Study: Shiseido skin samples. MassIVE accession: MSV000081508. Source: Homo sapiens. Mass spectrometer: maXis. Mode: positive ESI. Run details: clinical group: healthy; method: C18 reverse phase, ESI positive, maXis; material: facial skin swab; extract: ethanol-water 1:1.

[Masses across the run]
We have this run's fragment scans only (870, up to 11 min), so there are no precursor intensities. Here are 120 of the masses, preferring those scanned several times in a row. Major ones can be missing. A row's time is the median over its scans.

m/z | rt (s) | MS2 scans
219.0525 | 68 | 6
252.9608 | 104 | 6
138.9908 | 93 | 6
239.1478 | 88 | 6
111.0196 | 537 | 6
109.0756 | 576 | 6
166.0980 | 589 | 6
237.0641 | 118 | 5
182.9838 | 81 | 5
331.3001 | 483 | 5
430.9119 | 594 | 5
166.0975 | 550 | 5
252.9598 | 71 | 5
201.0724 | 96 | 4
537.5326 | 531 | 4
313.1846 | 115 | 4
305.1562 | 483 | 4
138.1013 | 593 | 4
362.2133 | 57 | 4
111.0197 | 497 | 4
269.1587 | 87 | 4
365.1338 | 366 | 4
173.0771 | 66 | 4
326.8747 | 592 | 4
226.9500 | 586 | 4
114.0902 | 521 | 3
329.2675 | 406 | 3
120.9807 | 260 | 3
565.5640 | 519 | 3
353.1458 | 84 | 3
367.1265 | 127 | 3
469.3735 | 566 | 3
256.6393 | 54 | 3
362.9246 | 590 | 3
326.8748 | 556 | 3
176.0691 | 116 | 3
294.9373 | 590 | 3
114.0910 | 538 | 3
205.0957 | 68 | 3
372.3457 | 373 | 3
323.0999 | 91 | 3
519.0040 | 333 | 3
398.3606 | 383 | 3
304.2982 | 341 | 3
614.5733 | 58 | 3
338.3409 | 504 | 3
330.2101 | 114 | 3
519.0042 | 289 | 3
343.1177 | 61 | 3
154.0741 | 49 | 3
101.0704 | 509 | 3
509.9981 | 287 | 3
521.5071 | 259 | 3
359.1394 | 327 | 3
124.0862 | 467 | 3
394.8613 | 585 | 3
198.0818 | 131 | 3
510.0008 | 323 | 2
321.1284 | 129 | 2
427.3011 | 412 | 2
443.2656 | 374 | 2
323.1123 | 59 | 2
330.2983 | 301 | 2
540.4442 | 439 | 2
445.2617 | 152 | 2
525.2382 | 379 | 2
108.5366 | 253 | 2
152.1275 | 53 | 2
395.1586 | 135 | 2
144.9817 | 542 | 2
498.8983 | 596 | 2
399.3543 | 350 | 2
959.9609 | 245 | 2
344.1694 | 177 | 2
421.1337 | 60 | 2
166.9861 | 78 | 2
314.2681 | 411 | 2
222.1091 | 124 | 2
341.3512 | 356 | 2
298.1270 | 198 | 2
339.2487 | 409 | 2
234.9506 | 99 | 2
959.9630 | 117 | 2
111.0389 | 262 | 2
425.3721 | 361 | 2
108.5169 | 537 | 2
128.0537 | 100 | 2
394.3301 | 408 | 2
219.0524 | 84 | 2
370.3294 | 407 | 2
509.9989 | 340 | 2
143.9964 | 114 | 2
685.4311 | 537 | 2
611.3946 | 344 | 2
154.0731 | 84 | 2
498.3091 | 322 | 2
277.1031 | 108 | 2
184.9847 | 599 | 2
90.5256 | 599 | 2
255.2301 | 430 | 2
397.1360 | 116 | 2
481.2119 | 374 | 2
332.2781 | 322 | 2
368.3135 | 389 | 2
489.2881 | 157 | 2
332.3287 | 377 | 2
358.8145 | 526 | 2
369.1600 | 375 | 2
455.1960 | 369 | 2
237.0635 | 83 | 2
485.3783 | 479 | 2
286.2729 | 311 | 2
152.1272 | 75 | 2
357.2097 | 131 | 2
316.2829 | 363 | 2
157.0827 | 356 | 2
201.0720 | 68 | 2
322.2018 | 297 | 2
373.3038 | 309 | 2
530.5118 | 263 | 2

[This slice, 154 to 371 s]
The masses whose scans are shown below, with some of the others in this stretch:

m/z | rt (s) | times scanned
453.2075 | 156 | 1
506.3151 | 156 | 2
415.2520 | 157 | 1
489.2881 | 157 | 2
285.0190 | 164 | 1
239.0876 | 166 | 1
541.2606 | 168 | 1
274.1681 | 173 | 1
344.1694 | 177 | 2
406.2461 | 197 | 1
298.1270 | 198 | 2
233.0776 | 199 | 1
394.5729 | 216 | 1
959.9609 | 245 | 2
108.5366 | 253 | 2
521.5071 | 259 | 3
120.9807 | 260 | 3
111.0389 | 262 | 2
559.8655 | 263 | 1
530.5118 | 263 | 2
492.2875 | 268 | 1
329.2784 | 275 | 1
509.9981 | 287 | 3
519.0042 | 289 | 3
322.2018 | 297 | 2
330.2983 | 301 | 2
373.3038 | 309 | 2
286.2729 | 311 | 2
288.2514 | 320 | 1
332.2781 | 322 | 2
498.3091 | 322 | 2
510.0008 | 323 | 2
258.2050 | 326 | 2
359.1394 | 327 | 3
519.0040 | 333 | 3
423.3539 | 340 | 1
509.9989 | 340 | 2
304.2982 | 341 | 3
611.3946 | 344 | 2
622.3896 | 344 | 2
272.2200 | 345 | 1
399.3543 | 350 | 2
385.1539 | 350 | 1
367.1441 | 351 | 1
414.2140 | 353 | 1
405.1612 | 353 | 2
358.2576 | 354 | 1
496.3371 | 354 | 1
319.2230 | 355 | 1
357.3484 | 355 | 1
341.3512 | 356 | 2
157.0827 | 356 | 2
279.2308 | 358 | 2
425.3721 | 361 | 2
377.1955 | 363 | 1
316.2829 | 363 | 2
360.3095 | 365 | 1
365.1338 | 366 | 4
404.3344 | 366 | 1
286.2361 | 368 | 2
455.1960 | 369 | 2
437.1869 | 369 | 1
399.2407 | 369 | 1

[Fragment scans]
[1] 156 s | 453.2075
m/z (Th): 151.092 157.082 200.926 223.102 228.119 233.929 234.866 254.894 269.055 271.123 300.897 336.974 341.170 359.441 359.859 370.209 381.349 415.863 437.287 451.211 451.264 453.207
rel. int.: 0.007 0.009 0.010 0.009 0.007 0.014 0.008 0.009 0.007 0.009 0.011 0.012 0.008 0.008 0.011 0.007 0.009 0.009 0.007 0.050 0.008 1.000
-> Tentative composition C18H38KO10+. Another ion of the same compound would help confirm this.

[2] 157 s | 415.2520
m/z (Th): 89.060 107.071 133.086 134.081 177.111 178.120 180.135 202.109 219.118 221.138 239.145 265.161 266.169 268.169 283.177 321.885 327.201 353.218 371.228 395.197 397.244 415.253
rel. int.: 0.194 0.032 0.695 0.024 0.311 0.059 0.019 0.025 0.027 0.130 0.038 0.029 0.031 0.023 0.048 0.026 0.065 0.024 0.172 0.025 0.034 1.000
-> Formula C18H38O10, ion [M+H]+. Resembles Nonaethylene glycol (OCCOCCOCCOCCOCCOCCOCCOCCOCCO) but not peak for peak; possibly an isomer.
Assigned peaks: 415.253: C18H39O10+ precursor | 397.244: C18H37O9+ (H2O lost) | 371.228: C16H35O9+ (C2H4O lost) | 353.218: C16H33O8+ (C2H6O2 lost) | 327.201: C14H31O8+ (C4H8O2 lost) | 283.177: C12H27O7+ | 221.138: C10H21O5+ | 177.111: C8H17O4+ | 133.086: C6H13O3+ | 107.071: C4H11O3+ | 89.060: C4H9O2+

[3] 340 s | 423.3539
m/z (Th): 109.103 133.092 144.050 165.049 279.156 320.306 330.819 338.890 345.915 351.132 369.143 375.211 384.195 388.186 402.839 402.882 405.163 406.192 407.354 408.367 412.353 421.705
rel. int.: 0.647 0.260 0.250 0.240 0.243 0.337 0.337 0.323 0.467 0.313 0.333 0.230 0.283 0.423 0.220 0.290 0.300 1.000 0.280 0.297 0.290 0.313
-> Tentative composition C25H47N2O3+. This scan alone may not settle the call. Some main peaks are unassigned, so the spectrum may be mixed.

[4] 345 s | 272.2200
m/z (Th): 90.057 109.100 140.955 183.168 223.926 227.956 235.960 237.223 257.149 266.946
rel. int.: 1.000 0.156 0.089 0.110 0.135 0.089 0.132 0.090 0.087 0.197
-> C15H30NO3+; most likely C15H29NO3 as [M+H]+. No structure assigned. Likely class: Carboxylic acids and derivatives.
Assigned peaks: 109.100: C8H13+ | 90.057: C3H8NO2+

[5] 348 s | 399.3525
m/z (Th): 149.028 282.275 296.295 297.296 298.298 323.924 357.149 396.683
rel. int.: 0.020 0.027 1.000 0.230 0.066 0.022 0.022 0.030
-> Likely pendecamaine, CCCCCCCCCCCCCCCC(=O)NCCC[N+](C)(C)CC(=O)[O-] or a close isomer (C23H46N2O3, [M+H]+). Likely class: Carboxylic acids and derivatives.
Assigned peaks: 296.295: C19H38NO+

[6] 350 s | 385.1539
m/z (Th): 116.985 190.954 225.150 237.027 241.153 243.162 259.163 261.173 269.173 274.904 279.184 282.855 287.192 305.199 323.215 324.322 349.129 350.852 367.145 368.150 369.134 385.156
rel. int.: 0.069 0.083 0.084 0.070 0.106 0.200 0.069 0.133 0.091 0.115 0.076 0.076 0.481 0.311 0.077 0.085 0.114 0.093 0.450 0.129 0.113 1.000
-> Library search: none. No confident formula. Mass differences fit H2O to 367.145, SO3 to 305.199.

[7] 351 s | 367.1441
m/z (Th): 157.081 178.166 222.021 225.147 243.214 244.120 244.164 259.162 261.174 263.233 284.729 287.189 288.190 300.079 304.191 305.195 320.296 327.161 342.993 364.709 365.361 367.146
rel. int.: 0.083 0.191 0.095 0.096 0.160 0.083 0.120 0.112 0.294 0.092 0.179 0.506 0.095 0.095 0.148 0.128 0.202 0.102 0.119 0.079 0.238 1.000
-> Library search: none. No confident formula. Mass differences fit SO3 to 287.189.

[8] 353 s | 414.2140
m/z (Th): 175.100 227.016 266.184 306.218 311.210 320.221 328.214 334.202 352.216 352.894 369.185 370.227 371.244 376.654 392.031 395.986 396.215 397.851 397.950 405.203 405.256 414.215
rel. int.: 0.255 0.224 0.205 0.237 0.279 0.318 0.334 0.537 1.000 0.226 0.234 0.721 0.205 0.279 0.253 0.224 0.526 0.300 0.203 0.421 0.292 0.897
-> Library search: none. No confident formula. Mass differences fit CO2 to 370.227, C3H2O3 to 328.214.

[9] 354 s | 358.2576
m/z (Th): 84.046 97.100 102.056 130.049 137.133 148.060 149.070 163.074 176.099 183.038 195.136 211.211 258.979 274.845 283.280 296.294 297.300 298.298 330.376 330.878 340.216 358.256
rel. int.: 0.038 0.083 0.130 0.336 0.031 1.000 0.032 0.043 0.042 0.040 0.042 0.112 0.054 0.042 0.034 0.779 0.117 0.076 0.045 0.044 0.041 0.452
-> [M+H]+ of C19H35NO5; a weak lead is 2-(tetradecanoylamino)pentanedioic acid, CCCCCCCCCCCCCC(=O)NC(CCC(=O)O)C(=O)O or something close to it.
Assigned peaks: 358.256: C19H36NO5+ precursor | 195.136: C12H19O2+ | 163.074: C10H11O2+ | 148.060: C5H10NO4+ | 130.049: C5H8NO3+ | 102.056: C4H8NO2+ | 97.100: C7H13+

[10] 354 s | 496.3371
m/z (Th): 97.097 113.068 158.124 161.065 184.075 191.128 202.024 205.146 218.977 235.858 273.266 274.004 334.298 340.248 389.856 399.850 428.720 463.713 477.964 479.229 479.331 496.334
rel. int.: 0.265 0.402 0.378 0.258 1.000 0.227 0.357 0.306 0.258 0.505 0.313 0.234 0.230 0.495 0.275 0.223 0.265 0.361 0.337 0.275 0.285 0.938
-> Ion formula C24H51NO7P+; adduct and structure open. This scan alone may not settle the call.

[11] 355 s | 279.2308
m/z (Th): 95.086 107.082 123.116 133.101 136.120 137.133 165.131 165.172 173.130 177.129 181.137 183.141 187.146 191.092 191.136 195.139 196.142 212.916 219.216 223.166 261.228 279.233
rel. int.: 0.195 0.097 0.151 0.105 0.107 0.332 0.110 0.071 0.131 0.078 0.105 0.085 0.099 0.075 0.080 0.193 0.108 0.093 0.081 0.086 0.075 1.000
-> Tentative composition C18H31O2+.

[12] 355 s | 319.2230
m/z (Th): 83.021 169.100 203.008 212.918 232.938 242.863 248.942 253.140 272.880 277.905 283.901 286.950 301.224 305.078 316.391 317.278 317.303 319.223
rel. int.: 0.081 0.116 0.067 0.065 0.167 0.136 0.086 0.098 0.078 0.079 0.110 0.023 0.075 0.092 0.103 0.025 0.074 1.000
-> Tentative composition C20H31O3+. This scan alone may not settle the call.

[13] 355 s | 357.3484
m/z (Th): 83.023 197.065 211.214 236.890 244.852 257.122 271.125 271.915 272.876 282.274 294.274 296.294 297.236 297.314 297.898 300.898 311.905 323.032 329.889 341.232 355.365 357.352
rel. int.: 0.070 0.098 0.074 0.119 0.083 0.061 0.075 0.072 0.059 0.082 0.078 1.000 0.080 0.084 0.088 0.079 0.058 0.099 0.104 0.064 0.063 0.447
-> C21H45N2O2+; most likely C21H44N2O2 as [M+H]+. No structure assigned. This scan alone may not settle the call.
Possible structures for C21H44N2O2 [M+H]+ (probability): 3-(hexadecanoylamino)-N,N-dimethylpropan-1-amine oxide, CCCCCCCCCCCCCCCC(=O)NCCC[N+](C)(C)[O-], p=0.39 | N-[3-(2-hydroxyethylamino)propyl]hexadecanamide, CCCCCCCCCCCCCCCC(=O)NCCCNCCO, p=0.03 | N-[2-(2-hydroxyethylamino)ethyl]heptadecanamide, CCCCCCCCCCCCCCCCC(=O)NCCNCCO, p=0.03 | none of these, p=0.55
Assigned peaks: 357.352: C21H45N2O2+ precursor | 297.314: C20H41O+ (CH4N2O lost) | 296.294: C19H38NO+ (C2H7NO lost)

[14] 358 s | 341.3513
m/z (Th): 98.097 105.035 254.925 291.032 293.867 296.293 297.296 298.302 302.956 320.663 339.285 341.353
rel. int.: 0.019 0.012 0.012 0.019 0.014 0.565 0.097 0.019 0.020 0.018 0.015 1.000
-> C21H45N2O+; most likely C21H44N2O as [M+H]+. No structure assigned. This scan alone may not settle the call.
Possible structures for C21H44N2O [M+H]+ (probability): N-[3-(dimethylamino)propyl]hexadecanamide, CCCCCCCCCCCCCCCC(=O)NCCCN(C)C, p=0.36 | N-[2-(dimethylamino)ethyl]heptadecanamide, CCCCCCCCCCCCCCCCC(=O)NCCN(C)C, p=0.04 | none of these, p=0.60
Assigned peaks: 341.353: C21H45N2O+ precursor | 296.293: C19H38NO+ (C2H7N lost)

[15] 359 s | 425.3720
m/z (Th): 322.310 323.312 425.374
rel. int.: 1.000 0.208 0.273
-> [M+H]+ of C25H48N2O3; a weak lead is CCCCCCCCC=CCCCCCCCC(=O)NCCC[N+](C)(C)CC(=O)[O-] or something close to it.
Assigned peaks: 425.374: C25H49N2O3+ precursor | 322.310: C21H40NO+

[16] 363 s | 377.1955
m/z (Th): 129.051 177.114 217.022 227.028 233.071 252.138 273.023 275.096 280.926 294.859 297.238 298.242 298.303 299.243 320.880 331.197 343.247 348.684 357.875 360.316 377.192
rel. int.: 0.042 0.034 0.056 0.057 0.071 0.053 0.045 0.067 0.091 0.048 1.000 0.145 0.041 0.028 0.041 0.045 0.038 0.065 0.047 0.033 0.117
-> Tentative composition C16H34NaO6S+. This scan alone may not settle the call.
Possible structures for C16H34O6S [M+Na]+ (probability): 2-(2-dodecoxyethoxy)ethyl hydrogen sulfate, CCCCCCCCCCCCOCCOCCOS(=O)(=O)O, p=0.30 | none of these, p=0.70
Assigned peaks: 297.238: C16H34NaO3+ (SO3 lost) | 129.051: C4H10NaO3+

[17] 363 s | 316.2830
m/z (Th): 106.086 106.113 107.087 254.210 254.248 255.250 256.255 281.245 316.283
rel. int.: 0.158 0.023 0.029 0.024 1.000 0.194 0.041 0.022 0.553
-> Likely N-[2-(2-hydroxyethoxy)ethyl]tetradecanamide, CCCCCCCCCCCCCC(=O)NCCOCCO or a close isomer (C18H37NO3, [M+H]+).
Assigned peaks: 316.283: C18H38NO3+ precursor | 254.248: C16H32NO+ (C2H6O2 lost) | 106.086: C4H12NO2+

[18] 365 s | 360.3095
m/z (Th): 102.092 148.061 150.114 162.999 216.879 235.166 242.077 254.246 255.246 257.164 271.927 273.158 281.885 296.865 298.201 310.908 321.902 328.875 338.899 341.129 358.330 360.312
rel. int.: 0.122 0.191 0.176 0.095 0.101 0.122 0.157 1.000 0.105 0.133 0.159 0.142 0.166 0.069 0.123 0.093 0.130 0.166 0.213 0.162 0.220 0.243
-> Ion formula C20H42NO4+; adduct and structure open. This scan alone may not settle the call. Some main peaks are unassigned, so the spectrum may be mixed.

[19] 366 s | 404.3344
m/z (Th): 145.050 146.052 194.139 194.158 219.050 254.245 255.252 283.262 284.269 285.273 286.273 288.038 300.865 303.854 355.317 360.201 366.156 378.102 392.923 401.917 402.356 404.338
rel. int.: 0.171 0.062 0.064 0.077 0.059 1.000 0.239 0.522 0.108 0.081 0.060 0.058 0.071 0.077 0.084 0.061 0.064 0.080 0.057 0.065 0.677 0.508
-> Tentative composition C22H46NO5+. This scan alone may not settle the call.

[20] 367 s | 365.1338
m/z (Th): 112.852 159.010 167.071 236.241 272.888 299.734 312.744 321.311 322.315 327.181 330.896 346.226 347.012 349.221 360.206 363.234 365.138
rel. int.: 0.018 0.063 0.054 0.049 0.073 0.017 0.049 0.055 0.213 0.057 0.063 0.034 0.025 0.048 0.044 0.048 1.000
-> Ion formula C20H22NaO5+; adduct and structure open. Another ion of the same compound would help confirm this.

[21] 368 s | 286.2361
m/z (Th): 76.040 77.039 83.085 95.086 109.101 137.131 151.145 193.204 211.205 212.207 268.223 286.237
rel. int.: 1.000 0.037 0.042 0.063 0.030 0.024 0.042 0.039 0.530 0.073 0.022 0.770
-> [M+H]+ of C16H31NO3; a weak lead is Gly-C14:0, CCCCCCCCCCCCCC(=O)NCC(=O)O or something close to it.
Possible structures for C16H31NO3 [M+H]+ (probability): Gly-C14:0, CCCCCCCCCCCCCC(=O)NCC(=O)O, p=0.23 | none of these, p=0.77
Assigned peaks: 286.237: C16H32NO3+ precursor | 211.205: C14H27O+ (C2H5NO2 lost) | 95.086: C7H11+ | 83.085: C6H11+ | 76.040: C2H6NO2+

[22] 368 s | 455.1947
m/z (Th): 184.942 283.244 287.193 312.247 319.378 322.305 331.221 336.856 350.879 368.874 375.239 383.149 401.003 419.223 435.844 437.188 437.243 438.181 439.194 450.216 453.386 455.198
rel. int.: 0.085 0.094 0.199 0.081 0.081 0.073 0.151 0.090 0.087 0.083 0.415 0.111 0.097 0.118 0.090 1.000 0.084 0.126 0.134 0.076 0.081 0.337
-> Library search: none. No confident formula. Mass differences fit H2O to 437.188, SO3 to 375.239.

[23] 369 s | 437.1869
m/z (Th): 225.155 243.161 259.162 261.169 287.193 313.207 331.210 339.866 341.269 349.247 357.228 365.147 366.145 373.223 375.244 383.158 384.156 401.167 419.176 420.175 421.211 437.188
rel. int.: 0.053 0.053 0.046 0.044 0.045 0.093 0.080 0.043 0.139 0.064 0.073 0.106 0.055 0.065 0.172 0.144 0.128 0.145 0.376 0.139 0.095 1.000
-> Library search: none. No confident formula. Mass differences fit H2O to 419.176, 2 H2O to 401.167, 3 H2O to 383.158, SO3 to 357.228.

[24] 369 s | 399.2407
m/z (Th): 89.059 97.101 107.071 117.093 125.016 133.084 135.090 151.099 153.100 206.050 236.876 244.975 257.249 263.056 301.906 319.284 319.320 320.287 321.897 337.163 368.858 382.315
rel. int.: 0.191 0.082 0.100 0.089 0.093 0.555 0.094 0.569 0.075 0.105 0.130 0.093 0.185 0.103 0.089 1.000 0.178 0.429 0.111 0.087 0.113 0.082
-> Tentative composition C18H39O7S+. Some main peaks are unassigned, so the spectrum may be mixed.

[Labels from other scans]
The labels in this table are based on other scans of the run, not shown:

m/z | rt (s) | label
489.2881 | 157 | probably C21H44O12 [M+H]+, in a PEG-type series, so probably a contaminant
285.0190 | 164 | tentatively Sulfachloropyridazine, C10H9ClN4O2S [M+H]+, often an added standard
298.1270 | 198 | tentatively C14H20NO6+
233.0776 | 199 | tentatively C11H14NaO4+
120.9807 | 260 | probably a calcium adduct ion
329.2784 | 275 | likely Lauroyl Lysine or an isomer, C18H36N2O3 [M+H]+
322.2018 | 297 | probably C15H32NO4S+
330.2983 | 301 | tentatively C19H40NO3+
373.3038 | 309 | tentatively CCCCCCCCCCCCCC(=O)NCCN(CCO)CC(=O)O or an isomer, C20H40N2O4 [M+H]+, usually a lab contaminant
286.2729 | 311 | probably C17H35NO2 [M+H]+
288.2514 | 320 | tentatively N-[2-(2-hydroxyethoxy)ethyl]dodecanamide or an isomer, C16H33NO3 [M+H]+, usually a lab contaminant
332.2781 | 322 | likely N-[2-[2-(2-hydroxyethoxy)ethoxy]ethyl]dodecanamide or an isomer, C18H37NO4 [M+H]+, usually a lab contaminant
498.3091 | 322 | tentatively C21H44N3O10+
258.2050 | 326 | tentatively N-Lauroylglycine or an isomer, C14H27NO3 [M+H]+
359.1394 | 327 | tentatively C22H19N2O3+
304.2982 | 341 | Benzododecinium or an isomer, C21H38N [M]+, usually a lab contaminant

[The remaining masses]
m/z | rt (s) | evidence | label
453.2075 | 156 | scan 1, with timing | probably [M+K]+ of the molecule that gives 415.2520 (tentatively Nonaethylene glycol or an isomer), usually a lab contaminant
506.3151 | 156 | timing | probably [M+NH4]+ of the molecule that gives 489.2881 (C21H44O12), in a PEG-type series, so probably a contaminant
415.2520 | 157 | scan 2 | tentatively Nonaethylene glycol or an isomer, C18H38O10 [M+H]+, usually a lab contaminant
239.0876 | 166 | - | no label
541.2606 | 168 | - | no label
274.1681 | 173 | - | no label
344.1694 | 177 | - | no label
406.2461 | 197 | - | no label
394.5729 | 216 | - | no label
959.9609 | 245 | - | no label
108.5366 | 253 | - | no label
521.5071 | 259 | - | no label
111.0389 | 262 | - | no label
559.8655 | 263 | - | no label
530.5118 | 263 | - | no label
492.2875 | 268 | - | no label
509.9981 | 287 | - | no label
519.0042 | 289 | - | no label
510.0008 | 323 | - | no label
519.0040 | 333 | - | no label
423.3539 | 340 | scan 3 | tentatively C25H47N2O3+ (the spectrum may be mixed)
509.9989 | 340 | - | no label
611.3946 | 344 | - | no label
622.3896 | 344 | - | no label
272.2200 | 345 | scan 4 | probably C15H29NO3 [M+H]+
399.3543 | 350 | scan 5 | likely pendecamaine or an isomer, C23H46N2O3 [M+H]+, usually a lab contaminant
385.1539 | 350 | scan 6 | no label
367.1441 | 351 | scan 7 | no label
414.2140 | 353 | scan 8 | no label
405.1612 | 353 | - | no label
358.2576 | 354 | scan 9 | tentatively 2-(tetradecanoylamino)pentanedioic acid or an isomer, C19H35NO5 [M+H]+
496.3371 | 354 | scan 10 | probably C24H51NO7P+
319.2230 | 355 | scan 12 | tentatively C20H31O3+
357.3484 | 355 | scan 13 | probably C21H44N2O2 [M+H]+
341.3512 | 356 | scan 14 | probably C21H44N2O [M+H]+
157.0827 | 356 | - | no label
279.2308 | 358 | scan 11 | tentatively C18H31O2+
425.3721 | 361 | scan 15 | tentatively CCCCCCCCC=CCCCCCCCC(=O)NCCC[N+](C)(C)CC(=O)[O-] or an isomer, C25H48N2O3 [M+H]+, usually a lab contaminant
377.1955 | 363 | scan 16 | tentatively C16H34NaO6S+
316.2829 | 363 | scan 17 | likely N-[2-(2-hydroxyethoxy)ethyl]tetradecanamide or an isomer, C18H37NO3 [M+H]+, usually a lab contaminant
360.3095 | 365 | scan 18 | probably C20H42NO4+ (the spectrum may be mixed)
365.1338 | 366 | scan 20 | probably C20H22NaO5+
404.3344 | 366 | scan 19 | tentatively C22H46NO5+
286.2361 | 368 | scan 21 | tentatively Gly-C14:0 or an isomer, C16H31NO3 [M+H]+
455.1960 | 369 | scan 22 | no label
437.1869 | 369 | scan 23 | no label
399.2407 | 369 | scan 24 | tentatively C18H39O7S+ (the spectrum may be mixed)

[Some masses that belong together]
- At 157 s, 2 masses probably come from one molecule, tentatively Nonaethylene glycol or an isomer (C18H38O10), usually a lab contaminant: 415.2520 [M+H]+ and 453.2075 [M+K]+.
- At 157 s, 2 masses probably come from one molecule, C21H44O12, in a PEG-type series, so probably a contaminant: 489.2881 [M+H]+ and 506.3151 [M+NH4]+.